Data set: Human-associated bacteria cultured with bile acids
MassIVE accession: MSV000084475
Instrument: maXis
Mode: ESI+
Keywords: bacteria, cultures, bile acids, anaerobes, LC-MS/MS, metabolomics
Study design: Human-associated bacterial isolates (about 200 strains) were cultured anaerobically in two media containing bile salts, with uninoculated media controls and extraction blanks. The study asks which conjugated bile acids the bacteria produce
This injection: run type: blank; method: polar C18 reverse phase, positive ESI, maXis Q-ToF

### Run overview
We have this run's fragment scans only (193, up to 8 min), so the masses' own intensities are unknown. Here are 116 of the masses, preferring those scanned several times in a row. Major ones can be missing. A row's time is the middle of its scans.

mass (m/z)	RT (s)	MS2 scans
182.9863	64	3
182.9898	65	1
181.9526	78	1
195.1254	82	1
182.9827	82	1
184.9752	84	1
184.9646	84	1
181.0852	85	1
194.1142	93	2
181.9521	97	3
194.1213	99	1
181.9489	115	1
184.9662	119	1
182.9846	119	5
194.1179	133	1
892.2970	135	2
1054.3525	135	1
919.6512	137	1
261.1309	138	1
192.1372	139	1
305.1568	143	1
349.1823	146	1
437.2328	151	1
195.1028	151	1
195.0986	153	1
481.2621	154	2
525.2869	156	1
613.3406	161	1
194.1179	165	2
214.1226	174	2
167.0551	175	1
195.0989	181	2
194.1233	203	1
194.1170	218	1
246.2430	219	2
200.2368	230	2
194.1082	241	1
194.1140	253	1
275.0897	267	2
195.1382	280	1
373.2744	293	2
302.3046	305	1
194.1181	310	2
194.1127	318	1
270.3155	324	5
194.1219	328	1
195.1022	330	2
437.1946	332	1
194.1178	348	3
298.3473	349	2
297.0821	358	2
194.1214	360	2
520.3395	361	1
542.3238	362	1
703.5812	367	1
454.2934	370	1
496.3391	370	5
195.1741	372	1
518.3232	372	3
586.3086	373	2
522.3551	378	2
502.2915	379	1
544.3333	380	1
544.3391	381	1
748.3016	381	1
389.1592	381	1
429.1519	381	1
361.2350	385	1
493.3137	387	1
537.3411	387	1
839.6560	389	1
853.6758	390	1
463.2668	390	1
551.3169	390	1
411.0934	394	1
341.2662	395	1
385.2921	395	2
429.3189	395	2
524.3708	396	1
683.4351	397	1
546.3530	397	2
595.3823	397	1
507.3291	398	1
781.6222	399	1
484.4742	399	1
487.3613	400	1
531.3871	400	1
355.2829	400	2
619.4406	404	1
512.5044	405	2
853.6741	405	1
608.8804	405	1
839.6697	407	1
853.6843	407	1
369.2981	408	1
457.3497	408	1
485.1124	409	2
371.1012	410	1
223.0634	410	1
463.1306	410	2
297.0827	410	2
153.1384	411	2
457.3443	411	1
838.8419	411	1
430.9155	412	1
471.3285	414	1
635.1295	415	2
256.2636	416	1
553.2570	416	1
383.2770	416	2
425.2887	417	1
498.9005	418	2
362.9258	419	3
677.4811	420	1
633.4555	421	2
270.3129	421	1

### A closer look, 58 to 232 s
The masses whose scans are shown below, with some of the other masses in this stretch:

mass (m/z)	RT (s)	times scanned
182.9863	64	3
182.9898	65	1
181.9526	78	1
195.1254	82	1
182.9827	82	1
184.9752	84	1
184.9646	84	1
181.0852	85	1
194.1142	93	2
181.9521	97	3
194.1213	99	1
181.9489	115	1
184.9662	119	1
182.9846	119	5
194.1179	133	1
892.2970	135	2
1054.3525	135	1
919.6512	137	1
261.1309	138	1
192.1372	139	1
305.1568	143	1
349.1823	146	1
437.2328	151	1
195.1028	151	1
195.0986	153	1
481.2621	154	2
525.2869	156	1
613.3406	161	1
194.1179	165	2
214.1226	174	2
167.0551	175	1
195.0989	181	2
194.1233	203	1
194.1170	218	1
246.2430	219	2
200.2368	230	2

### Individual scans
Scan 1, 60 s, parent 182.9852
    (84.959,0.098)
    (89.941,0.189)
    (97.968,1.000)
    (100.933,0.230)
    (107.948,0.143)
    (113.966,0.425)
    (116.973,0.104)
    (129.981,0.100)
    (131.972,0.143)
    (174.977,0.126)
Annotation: Reads as inorganic or metal-containing ion. Confidence 0.65.

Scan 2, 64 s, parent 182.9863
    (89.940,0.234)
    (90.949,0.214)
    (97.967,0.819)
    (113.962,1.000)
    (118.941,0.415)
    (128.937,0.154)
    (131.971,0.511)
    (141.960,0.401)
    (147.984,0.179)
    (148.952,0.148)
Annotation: Reads as inorganic or metal-containing ion. Confidence 0.65.

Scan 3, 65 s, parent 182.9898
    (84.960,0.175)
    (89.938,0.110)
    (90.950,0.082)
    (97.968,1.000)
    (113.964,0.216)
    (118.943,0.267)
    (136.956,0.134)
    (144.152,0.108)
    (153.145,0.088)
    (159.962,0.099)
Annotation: Reads as inorganic or metal-containing ion. Confidence 0.65.

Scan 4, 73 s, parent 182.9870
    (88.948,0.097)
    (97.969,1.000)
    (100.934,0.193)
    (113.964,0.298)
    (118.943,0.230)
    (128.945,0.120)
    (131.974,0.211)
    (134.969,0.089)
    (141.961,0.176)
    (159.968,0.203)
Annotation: Reads as inorganic or metal-containing ion. Confidence 0.80.

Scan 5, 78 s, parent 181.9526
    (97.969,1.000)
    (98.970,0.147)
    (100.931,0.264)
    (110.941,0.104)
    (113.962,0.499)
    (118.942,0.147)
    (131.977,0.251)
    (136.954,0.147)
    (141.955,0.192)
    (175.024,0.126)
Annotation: Reads as inorganic or metal-containing ion. Confidence 0.65.

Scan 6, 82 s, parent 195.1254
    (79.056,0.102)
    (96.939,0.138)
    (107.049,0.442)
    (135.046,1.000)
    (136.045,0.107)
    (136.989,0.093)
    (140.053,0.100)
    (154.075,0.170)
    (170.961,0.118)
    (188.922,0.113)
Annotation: No formula scored well. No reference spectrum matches.

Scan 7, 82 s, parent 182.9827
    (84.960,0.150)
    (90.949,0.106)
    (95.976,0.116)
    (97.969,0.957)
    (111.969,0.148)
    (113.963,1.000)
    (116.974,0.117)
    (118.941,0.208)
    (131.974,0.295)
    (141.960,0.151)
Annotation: Reads as inorganic or metal-containing ion. Confidence 0.80.

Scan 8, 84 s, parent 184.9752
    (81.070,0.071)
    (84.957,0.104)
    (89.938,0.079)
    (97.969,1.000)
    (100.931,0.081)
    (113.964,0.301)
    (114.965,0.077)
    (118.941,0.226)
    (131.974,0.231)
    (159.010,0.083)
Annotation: Reads as inorganic or metal-containing ion. Confidence 0.65.

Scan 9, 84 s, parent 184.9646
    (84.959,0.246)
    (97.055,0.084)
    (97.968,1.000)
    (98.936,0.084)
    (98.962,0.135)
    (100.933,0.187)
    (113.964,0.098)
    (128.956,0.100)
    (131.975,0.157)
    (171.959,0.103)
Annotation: Reads as inorganic or metal-containing ion. Confidence 0.65.

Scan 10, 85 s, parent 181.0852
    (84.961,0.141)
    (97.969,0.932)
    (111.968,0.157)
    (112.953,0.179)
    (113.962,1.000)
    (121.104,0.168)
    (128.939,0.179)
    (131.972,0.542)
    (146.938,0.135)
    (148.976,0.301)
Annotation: Ion formula probably C10H13O3+. This spectrum alone may not be enough to confirm it. Much of the strong signal is not assigned to this ion.

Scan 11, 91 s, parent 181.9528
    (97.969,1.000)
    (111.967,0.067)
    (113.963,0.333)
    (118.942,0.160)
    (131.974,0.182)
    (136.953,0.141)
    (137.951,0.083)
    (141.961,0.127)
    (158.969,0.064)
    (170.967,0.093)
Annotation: Reads as inorganic or metal-containing ion. Confidence 0.65.

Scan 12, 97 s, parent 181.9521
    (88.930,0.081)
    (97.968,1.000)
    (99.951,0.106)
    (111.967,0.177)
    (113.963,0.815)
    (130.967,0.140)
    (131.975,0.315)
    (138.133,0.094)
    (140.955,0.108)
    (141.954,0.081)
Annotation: Reads as inorganic or metal-containing ion. Confidence 0.65.

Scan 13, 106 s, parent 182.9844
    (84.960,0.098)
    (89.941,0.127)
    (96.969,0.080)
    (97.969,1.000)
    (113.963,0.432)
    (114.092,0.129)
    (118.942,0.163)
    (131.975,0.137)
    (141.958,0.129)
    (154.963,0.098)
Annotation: Reads as inorganic or metal-containing ion. Confidence 0.80.

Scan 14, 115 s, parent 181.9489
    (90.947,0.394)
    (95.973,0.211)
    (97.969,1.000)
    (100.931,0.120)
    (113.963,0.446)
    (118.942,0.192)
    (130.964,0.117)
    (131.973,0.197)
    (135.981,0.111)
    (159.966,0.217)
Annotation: Reads as inorganic or metal-containing ion. Confidence 0.65.

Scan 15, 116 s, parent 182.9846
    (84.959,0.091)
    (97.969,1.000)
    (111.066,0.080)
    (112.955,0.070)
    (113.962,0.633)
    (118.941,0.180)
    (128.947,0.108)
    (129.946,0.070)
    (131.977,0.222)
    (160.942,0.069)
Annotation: Reads as inorganic or metal-containing ion. Confidence 0.80.

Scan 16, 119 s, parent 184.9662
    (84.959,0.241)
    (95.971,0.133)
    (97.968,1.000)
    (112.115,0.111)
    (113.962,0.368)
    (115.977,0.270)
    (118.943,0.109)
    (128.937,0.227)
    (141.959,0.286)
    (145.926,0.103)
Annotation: Reads as inorganic or metal-containing ion. Confidence 0.65.

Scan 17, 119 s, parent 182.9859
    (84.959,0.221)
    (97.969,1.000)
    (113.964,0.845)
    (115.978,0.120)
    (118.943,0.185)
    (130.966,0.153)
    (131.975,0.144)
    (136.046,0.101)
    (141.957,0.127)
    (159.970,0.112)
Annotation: Reads as inorganic or metal-containing ion. Confidence 0.80.

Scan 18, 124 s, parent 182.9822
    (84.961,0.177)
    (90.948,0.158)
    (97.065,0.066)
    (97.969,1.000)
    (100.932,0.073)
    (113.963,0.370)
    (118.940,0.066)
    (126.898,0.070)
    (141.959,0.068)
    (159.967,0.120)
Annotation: Reads as inorganic or metal-containing ion. Confidence 0.65.

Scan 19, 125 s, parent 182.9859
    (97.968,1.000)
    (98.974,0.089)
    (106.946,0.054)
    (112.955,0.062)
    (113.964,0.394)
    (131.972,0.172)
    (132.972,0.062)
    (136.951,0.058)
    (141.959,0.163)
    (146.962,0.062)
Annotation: Reads as inorganic or metal-containing ion. Confidence 0.80.

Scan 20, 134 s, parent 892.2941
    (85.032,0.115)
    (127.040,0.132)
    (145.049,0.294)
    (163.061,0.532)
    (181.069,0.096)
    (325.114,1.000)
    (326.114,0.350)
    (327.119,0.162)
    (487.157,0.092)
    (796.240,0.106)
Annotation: Low-mass fragments fit 127.040 C6H7O3+. No formula scored well. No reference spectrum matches.

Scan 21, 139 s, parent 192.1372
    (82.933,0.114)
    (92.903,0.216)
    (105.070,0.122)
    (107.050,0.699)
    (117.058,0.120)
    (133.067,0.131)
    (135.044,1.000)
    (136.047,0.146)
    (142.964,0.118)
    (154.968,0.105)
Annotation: Ion formula probably C12H18NO+. This scan alone may not settle the call. Much of the strong signal is not assigned to this ion.

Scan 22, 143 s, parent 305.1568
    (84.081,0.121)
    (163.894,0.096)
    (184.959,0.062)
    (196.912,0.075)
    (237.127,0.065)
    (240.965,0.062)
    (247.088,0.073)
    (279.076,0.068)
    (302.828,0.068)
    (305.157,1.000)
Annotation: Low-mass fragments fit 84.081 C5H10N+. No formula scored well. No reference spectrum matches.

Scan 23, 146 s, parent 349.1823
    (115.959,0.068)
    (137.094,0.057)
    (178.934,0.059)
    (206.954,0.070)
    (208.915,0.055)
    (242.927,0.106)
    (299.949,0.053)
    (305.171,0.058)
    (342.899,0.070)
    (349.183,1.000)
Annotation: Ion formula probably C18H23F2N4O+. This scan alone may not settle the call.

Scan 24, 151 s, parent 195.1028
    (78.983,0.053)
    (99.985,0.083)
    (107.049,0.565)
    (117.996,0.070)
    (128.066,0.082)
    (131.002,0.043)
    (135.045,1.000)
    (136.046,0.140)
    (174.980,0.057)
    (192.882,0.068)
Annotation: Ion formula probably C11H15O3+. This scan alone may not settle the call.

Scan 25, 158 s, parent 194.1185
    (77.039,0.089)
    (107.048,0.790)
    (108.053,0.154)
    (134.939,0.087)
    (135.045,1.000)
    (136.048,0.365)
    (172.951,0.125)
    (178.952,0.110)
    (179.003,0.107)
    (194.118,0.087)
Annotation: Mass differences fit C3H9N to 135.045. Ion formula probably C11H16NO2+. This scan alone may not settle the call.

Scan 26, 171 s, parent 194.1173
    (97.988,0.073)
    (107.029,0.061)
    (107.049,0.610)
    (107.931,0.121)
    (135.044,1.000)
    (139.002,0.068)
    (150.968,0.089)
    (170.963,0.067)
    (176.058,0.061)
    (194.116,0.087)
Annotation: Mass differences fit C3H9N to 135.044. The ion is C11H16NO2+. This scan alone may not settle the call. Confidence 0.97.

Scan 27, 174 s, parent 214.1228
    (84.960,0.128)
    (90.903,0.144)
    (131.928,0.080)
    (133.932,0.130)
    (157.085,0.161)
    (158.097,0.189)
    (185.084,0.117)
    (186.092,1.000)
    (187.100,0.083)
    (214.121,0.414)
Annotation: Mass differences fit C2H4 to 186.092. The ion is C14H16NO+. This scan alone may not settle the call.

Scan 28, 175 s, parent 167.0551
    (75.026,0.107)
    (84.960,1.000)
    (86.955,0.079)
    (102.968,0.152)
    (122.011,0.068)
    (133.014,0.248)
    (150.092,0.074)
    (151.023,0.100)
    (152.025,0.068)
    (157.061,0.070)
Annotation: Ion formula probably C5H11O6+. This scan alone may not settle the call. Much of the strong signal is not assigned to this ion.

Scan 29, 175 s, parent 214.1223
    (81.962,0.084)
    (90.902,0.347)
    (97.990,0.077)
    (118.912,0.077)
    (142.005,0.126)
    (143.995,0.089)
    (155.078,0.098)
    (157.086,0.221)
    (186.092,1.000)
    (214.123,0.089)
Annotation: Mass differences fit C2H4 to 186.092. C14H16NO+; most likely C14H15NO as [M+H]+. No structure assigned. Confidence 0.76.

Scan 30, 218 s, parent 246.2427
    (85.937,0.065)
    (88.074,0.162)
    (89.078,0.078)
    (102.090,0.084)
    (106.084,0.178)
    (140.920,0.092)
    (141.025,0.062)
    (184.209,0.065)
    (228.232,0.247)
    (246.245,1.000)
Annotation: Mass differences fit H2O to 228.232. No formula scored well. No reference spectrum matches.

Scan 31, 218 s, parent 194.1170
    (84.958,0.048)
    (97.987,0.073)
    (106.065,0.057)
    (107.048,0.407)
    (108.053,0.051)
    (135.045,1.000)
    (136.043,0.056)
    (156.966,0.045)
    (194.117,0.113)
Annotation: The ion is C11H16NO2+. This scan alone may not settle the call. Confidence 0.96.
Candidates, with the chance of each:
(4-carboxyphenyl)methyl-trimethylazanium, C[N+](C)(C)Cc1ccc(C(=O)O)cc1 as [M]+, p=0.13
2-phenyl-2-(trimethylazaniumyl)acetate, C[N+](C)(C)C(C(=O)[O-])c1ccccc1 as [M+H]+, p=0.03
C[N+](C)(C)CC(=O)c1ccc(O)cc1 as [M]+ (in silico), p=0.03
none of these, p=0.81

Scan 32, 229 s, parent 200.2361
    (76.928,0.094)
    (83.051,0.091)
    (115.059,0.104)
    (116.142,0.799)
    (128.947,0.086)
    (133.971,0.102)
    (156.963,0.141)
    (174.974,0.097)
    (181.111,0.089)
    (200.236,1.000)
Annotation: The ion is C13H30N+. This scan alone may not settle the call. Much of the strong signal is not assigned to this ion.

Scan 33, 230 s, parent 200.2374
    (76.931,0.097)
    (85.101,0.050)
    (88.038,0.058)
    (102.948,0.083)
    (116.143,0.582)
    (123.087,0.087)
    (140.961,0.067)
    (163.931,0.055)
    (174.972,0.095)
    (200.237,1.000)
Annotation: Ion formula probably C13H30N+. Confidence 0.90.

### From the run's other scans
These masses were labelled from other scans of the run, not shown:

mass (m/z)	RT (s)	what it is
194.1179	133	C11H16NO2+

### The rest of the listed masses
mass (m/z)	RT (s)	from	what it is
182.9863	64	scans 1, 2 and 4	probably an inorganic or metal-containing ion
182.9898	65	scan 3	probably an inorganic or metal-containing ion
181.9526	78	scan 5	probably an inorganic or metal-containing ion
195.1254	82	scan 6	not assigned
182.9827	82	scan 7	probably an inorganic or metal-containing ion
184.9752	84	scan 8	probably an inorganic or metal-containing ion
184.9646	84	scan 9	probably an inorganic or metal-containing ion
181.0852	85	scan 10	tentatively C10H13O3+ (the spectrum may be mixed)
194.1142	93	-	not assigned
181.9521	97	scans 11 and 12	probably an inorganic or metal-containing ion
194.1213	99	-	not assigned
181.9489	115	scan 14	probably an inorganic or metal-containing ion
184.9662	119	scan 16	probably an inorganic or metal-containing ion
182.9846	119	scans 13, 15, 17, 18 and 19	probably an inorganic or metal-containing ion
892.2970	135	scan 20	not assigned
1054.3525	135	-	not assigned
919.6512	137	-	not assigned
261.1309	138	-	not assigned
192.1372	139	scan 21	tentatively C12H18NO+ (the spectrum may be mixed)
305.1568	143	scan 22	not assigned
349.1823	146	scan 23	tentatively C18H23F2N4O+
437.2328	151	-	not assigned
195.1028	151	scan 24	tentatively C11H15O3+
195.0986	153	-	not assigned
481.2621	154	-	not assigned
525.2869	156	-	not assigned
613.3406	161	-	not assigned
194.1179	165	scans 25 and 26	tentatively C11H16NO2+
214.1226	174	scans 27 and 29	probably C14H15NO [M+H]+
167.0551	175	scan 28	tentatively C5H11O6+ (the spectrum may be mixed)
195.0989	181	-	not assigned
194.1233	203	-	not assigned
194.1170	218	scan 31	probably C11H16NO2+
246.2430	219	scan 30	not assigned
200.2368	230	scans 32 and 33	probably C13H30N+ (the spectrum may be mixed)